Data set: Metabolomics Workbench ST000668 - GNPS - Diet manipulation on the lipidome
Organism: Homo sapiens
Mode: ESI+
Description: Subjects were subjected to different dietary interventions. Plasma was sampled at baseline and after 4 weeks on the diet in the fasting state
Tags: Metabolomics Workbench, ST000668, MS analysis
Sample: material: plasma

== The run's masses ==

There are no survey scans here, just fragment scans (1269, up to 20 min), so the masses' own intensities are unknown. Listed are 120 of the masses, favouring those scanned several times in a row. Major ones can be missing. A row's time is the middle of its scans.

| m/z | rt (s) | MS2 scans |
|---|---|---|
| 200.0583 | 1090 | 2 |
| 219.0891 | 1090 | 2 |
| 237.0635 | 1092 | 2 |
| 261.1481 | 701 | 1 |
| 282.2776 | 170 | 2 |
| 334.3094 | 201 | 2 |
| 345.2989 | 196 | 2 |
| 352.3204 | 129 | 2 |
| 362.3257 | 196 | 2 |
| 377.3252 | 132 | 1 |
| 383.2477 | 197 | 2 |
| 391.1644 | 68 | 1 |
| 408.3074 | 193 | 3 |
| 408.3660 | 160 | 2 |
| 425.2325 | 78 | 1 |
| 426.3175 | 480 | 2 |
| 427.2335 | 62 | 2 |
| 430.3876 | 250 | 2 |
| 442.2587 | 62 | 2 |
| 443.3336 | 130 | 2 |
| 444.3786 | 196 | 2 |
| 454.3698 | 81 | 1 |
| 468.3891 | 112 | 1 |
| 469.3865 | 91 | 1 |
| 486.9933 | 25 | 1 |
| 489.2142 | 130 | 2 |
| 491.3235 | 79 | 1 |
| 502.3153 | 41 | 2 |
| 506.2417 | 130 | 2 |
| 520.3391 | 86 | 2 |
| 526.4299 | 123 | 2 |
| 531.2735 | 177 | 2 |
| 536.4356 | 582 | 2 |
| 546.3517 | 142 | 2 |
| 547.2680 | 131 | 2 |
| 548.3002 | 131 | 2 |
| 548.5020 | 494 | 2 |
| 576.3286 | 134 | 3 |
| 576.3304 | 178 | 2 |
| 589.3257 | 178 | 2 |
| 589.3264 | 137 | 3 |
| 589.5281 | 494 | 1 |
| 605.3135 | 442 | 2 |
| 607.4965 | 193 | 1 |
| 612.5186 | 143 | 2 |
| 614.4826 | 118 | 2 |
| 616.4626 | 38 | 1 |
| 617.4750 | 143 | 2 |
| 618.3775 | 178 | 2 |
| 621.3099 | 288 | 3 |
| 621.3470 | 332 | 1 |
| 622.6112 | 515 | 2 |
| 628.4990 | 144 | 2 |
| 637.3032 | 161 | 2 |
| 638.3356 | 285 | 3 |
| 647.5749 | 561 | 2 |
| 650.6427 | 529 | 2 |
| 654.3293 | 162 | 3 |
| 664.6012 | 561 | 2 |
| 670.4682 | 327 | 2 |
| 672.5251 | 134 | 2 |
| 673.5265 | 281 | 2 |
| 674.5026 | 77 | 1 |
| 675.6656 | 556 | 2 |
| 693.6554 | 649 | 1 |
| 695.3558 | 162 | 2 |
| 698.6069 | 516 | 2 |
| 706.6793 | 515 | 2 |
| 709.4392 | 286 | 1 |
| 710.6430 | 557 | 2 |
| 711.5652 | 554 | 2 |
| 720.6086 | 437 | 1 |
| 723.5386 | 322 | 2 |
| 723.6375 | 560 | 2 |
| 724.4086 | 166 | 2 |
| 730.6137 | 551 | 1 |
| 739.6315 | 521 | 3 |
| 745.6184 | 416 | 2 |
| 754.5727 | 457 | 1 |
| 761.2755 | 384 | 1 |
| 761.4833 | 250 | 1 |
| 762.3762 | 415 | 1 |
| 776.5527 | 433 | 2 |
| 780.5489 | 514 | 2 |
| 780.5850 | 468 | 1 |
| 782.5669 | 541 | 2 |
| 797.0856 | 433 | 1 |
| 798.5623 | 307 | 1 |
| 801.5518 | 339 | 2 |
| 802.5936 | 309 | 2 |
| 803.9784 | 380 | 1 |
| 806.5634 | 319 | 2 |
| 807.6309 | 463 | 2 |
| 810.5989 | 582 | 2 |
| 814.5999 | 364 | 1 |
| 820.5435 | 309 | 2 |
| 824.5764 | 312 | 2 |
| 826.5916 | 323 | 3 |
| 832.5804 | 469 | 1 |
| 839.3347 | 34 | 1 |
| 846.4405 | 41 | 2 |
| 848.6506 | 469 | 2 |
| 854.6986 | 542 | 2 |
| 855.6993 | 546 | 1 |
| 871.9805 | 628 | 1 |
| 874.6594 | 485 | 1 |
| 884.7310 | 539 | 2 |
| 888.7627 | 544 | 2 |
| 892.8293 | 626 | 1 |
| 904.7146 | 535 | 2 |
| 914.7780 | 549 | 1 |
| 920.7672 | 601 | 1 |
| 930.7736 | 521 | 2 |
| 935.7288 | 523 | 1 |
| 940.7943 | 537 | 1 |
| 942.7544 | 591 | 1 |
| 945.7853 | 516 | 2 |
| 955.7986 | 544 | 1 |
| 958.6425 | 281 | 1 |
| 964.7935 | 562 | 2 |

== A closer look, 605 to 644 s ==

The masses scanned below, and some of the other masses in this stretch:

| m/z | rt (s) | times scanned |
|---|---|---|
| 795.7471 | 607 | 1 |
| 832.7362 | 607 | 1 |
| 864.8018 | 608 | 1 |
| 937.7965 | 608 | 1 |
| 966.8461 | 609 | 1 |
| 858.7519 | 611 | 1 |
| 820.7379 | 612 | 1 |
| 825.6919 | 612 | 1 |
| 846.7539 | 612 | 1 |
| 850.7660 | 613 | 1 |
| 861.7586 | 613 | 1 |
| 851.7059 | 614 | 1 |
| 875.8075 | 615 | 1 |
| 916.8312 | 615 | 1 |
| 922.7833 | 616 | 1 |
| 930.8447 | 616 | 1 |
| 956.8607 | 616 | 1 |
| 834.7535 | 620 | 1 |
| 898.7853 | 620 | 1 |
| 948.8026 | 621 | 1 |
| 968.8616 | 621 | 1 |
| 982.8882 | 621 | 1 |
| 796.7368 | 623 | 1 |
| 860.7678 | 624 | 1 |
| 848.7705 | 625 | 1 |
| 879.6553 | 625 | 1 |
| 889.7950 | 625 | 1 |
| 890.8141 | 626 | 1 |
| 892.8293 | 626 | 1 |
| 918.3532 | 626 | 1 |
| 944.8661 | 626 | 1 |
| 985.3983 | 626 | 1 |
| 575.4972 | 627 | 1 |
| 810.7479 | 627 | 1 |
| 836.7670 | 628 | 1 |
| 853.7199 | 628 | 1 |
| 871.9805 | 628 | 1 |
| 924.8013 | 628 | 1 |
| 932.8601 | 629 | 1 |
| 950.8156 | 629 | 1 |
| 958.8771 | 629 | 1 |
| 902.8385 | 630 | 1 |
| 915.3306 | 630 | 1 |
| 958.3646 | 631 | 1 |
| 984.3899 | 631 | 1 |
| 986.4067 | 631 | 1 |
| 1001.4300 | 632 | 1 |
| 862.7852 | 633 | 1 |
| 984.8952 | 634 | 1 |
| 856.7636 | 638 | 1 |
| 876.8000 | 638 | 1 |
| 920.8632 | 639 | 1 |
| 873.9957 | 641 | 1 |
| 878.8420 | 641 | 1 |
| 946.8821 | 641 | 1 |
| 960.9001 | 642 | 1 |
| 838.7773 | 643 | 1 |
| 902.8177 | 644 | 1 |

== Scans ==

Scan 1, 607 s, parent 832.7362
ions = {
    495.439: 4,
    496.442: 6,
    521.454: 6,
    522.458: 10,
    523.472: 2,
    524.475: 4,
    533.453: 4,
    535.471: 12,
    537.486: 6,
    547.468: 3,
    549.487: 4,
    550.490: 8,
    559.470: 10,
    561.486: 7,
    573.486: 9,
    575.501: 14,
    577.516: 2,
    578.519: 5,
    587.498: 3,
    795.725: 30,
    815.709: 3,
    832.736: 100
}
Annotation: The ion is C52H98NO6+. Likely class: Glycerolipids.
Fragment ions:
  m/z 495.439 C31H59O4+
  m/z 521.454 C33H61O4+
  m/z 523.472 C33H63O4+
  m/z 533.453 C34H61O4+
  m/z 535.471 C34H63O4+
  m/z 537.486 C34H65O4+
  m/z 547.468 C35H63O4+
  m/z 549.487 C35H65O4+
  m/z 559.470 C36H63O4+
  m/z 561.486 C36H65O4+
  m/z 573.486 C37H65O4+
  m/z 575.501 C37H67O4+
  m/z 577.516 C37H69O4+
  m/z 587.498 C38H67O4+
  m/z 815.709 C52H95O6+ loss of NH3
  m/z 832.736 C52H98NO6+ precursor

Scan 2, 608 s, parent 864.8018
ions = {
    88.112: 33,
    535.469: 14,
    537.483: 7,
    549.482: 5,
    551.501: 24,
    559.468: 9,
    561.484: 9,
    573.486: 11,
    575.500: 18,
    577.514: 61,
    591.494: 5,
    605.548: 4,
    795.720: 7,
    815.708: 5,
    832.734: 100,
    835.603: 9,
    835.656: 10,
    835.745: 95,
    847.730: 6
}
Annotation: The ion is C54H106NO6+.

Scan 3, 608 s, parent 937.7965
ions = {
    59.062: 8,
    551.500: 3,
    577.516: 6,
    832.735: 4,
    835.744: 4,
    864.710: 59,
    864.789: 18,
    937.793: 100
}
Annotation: Tentative composition C59H105N2O6+. This ion alone may not settle the call.
Fragment ions:
  m/z 551.500 C35H67O4+
  m/z 832.735 C52H98NO6+ loss of C7H7N
  m/z 864.710 C55H94NO6+ loss of C4H11N
  m/z 937.793 C59H105N2O6+ precursor

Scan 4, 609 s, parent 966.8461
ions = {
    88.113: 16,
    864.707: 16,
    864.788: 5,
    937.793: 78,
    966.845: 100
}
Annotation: Tentative composition C62H112NO6+. This scan alone may not settle the call.

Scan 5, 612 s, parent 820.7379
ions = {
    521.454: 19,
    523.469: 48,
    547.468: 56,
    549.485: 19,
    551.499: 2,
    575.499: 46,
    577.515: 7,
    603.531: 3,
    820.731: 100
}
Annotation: triacylglycerol; TG 48:2; C51H94O6; [M+NH4]+.
Fragment ions:
  m/z 521.454 C33H61O4+
  m/z 523.469 C33H63O4+
  m/z 547.468 C35H63O4+
  m/z 549.485 C35H65O4+
  m/z 551.499 C35H67O4+
  m/z 575.499 C37H67O4+
  m/z 577.515 C37H69O4+
  m/z 603.531 C39H71O4+
  m/z 820.731 C51H98NO6+ precursor

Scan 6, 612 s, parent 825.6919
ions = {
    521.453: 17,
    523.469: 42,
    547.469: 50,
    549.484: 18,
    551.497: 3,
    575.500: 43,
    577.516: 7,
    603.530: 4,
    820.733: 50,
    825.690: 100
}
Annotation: Elutes with scan 5, and together they fit one molecule, C51H94O6, as [M+NH4]+ there and [M+Na]+ here. That would make the ion C51H94NaO6+.
Fragment ions:
  m/z 551.497 C33H68NaO4+
  m/z 825.690 C51H94NaO6+ precursor

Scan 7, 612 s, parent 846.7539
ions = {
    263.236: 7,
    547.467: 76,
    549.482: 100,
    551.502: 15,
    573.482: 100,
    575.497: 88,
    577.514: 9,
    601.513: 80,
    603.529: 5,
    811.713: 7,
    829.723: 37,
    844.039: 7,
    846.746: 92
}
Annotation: Lipid: TG 50:3 (C53H96O6, [M+NH4]+).
Fragment ions:
  m/z 263.236 C18H31O+
  m/z 547.467 C35H63O4+
  m/z 551.502 C35H67O4+
  m/z 577.514 C37H69O4+
  m/z 811.713 C53H95O5+ loss of H2O + NH3
  m/z 829.723 C53H97O6+ loss of NH3
  m/z 846.746 C53H100NO6+ precursor

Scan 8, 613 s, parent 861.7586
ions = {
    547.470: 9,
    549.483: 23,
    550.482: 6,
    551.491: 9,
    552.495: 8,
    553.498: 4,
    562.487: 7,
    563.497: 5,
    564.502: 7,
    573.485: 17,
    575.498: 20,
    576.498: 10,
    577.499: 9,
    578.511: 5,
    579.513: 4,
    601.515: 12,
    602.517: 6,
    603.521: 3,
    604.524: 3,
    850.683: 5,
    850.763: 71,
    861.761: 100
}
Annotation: Tentative composition C53H101N2O6+. This ion alone may not settle the call.
Fragment ions:
  m/z 550.482 C34H64NO4+
  m/z 552.495 C34H66NO4+
  m/z 563.497 C31H67N2O6+
  m/z 576.498 C36H66NO4+
  m/z 578.511 C36H68NO4+
  m/z 604.524 C38H70NO4+
  m/z 861.761 C53H101N2O6+ precursor

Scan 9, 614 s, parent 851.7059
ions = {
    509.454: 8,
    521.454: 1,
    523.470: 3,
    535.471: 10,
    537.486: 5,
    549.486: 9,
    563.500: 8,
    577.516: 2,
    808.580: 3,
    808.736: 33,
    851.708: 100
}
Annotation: Appears at about the same time as scan 7, and together they fit one molecule, C53H96O6, as [M+NH4]+ there and [M+Na]+ here. That would make the ion C53H96NaO6+.

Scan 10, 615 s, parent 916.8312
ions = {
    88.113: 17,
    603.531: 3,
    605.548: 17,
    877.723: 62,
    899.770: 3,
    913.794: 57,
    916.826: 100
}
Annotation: Tentative composition C58H110NO6+.

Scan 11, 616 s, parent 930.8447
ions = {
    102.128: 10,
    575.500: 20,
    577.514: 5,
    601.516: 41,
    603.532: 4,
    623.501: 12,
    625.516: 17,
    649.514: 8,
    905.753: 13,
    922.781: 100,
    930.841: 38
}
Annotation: Tentative composition C59H112NO6+. Much of the strong signal is not assigned to this ion.

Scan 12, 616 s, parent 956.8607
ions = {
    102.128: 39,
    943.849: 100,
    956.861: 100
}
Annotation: Tentative composition C61H112NO6+. The selected precursor is its M+2 isotope peak.

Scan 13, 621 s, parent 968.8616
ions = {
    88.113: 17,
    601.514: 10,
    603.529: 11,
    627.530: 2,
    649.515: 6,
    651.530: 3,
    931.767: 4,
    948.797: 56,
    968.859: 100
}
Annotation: Tentative composition C62H114NO6+. This scan alone may not settle the call.

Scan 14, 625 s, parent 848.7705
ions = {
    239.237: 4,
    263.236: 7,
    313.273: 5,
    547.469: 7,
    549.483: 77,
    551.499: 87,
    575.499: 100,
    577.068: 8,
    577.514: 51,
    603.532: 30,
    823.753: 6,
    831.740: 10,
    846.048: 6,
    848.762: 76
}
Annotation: Lipid: TG 50:2 (C53H98O6, [M+NH4]+).
Fragment ions:
  m/z 239.237 C16H31O+
  m/z 263.236 C18H31O+
  m/z 313.273 C19H37O3+
  m/z 547.469 C35H63O4+
  m/z 549.483 C35H65O4+
  m/z 551.499 C35H67O4+
  m/z 575.499 C37H67O4+
  m/z 577.514 C37H69O4+
  m/z 603.532 C39H71O4+
  m/z 831.740 C53H99O6+ loss of NH3
  m/z 848.762 C53H102NO6+ precursor

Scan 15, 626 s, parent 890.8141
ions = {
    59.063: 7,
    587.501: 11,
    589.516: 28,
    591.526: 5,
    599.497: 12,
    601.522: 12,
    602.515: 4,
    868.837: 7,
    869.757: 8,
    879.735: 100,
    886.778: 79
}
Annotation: Tentative composition C56H108NO6+. Much of the strong signal is not assigned to this ion.

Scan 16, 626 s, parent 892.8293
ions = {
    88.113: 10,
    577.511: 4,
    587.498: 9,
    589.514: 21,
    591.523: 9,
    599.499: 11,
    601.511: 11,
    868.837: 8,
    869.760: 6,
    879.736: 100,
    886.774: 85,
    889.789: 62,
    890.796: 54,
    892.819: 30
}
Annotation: Tentative composition C56H110NO6+. Much of the strong signal is not assigned to this ion.

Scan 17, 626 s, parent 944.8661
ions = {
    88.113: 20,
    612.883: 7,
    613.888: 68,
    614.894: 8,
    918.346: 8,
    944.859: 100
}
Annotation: Tentative composition C60H114NO6+. This scan alone may not settle the call.

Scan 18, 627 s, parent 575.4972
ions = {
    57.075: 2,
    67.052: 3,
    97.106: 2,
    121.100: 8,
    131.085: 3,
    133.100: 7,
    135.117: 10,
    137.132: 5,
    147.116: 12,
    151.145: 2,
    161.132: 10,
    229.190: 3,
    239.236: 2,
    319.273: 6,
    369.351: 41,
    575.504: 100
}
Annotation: Fragments with one fitting formula: 161.132 C12H17+, 137.132 C10H17+, 135.117 C10H15+, 131.085 C10H11+, 121.100 C9H13+. No formula scored well. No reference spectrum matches.

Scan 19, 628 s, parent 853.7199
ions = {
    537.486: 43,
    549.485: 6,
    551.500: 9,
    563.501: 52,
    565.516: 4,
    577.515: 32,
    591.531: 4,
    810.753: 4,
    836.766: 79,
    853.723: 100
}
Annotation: Elutes with scan 14, and together they fit one molecule, C53H98O6, as [M+NH4]+ there and [M+Na]+ here. So this ion is probably C53H98NaO6+.

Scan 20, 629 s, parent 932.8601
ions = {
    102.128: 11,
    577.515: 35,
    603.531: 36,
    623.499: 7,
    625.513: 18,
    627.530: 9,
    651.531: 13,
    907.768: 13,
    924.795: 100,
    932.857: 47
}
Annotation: The ion is C59H114NO6+. Much of the strong signal is not assigned to this ion.

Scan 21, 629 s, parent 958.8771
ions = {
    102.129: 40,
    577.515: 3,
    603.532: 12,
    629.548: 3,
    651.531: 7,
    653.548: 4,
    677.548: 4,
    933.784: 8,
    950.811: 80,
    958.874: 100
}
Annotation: Tentative composition C61H116NO6+.

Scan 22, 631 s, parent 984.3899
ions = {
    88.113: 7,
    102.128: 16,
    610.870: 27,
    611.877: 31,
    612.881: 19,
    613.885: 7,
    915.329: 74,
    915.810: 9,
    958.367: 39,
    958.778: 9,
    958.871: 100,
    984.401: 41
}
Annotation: Fragments with one fitting formula: 102.128 C6H16N+, 88.113 C5H14N+. No formula scored well. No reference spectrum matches.

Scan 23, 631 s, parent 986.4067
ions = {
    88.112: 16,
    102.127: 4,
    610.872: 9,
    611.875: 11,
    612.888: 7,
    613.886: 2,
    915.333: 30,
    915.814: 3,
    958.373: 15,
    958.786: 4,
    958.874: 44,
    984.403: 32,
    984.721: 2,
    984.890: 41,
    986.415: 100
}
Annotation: Losses from the precursor: C2H4 to 958.373. Fragments with one fitting formula: 102.127 C6H16N+, 88.112 C5H14N+. No formula scored well. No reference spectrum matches.

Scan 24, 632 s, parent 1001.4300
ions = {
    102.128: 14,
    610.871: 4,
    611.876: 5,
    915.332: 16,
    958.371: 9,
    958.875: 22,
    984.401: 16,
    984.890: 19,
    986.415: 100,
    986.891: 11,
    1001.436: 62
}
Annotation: Losses from the precursor: NH3 to 984.401. Fragments with one fitting formula: 102.128 C6H16N+. No formula scored well. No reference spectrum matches.

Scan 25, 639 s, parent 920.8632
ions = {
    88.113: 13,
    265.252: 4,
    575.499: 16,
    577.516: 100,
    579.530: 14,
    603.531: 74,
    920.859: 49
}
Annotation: C58H114NO6+; most likely C58H110O6 as [M+NH4]+. No structure assigned. Likely class: Glycerolipids.
Fragment ions:
  m/z 265.252 C18H33O+
  m/z 577.516 C37H69O4+
  m/z 579.530 C37H71O4+
  m/z 920.859 C58H114NO6+ precursor

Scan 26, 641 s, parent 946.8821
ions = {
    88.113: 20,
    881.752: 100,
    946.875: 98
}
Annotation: Tentative composition C60H116NO6+. This scan alone may not settle the call.

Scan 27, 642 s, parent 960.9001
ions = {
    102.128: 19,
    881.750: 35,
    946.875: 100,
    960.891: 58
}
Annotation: Tentative composition C61H118NO6+.
Fragment ions:
  m/z 946.875 C60H116NO6+ loss of CH2
  m/z 960.891 C61H118NO6+ precursor

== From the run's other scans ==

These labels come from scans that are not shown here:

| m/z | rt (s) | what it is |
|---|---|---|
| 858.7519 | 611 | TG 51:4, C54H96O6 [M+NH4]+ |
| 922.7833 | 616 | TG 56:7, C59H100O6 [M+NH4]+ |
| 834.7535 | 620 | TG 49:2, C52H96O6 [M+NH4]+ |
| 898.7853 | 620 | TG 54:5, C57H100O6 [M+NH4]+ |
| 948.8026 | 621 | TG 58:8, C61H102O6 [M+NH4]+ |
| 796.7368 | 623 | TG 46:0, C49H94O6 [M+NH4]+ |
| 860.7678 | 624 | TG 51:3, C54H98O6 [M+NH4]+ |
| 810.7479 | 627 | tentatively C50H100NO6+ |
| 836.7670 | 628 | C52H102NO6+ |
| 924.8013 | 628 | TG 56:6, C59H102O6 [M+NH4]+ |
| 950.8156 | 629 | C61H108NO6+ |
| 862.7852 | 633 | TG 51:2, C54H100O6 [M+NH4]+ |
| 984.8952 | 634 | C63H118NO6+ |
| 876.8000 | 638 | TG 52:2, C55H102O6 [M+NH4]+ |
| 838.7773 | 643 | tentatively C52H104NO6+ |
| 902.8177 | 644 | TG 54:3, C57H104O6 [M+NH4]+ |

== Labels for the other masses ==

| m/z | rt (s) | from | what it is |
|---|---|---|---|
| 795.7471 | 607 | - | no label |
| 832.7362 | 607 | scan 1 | C52H98NO6+ |
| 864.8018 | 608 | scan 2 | probably C54H106NO6+ |
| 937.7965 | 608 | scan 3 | tentatively C59H105N2O6+ |
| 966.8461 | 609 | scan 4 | tentatively C62H112NO6+ |
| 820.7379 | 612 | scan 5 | TG 48:2, C51H94O6 [M+NH4]+ |
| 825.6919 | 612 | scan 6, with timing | probably [M+Na]+ of the molecule that gives 820.7379 (TG 48:2) |
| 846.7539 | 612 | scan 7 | TG 50:3, C53H96O6 [M+NH4]+ |
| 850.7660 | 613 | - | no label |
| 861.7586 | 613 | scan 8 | tentatively C53H101N2O6+ |
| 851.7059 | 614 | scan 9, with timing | probably [M+Na]+ of the molecule that gives 846.7539 (TG 50:3) |
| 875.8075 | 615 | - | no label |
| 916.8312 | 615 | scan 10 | tentatively C58H110NO6+ |
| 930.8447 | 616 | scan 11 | tentatively C59H112NO6+ (the spectrum may be mixed) |
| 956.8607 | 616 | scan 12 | perhaps an isotope peak of C61H112NO6+ |
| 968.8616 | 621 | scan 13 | tentatively C62H114NO6+ |
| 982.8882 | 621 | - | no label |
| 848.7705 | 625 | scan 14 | TG 50:2, C53H98O6 [M+NH4]+ |
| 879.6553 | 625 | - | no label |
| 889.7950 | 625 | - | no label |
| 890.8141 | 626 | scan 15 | tentatively C56H108NO6+ (the spectrum may be mixed) |
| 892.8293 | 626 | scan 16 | tentatively C56H110NO6+ (the spectrum may be mixed) |
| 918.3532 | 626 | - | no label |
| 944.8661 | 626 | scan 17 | tentatively C60H114NO6+ |
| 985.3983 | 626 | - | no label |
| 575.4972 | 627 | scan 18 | no label |
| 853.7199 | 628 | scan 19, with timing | probably [M+Na]+ of the molecule that gives 848.7705 (TG 50:2) |
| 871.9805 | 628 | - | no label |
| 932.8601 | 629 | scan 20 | probably C59H114NO6+ (the spectrum may be mixed) |
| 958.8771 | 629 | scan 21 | tentatively C61H116NO6+ |
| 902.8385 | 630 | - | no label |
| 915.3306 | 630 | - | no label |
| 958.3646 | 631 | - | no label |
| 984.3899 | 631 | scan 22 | no label |
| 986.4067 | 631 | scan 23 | no label |
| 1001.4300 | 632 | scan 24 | no label |
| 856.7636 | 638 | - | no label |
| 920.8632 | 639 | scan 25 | probably C58H110O6 [M+NH4]+ |
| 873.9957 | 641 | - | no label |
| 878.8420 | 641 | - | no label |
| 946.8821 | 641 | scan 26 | tentatively C60H116NO6+ |
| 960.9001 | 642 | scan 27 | tentatively C61H118NO6+ |

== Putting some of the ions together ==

- At 612 s, 2 masses probably come from one molecule, TG 48:2 (C51H94O6): 820.7379 [M+NH4]+ and 825.6919 [M+Na]+.
- At 612 s, 2 masses probably come from one molecule, TG 50:3 (C53H96O6): 846.7539 [M+NH4]+ and 851.7059 [M+Na]+.
- At 625 s, 2 masses probably come from one molecule, TG 50:2 (C53H98O6): 848.7705 [M+NH4]+ and 853.7199 [M+Na]+.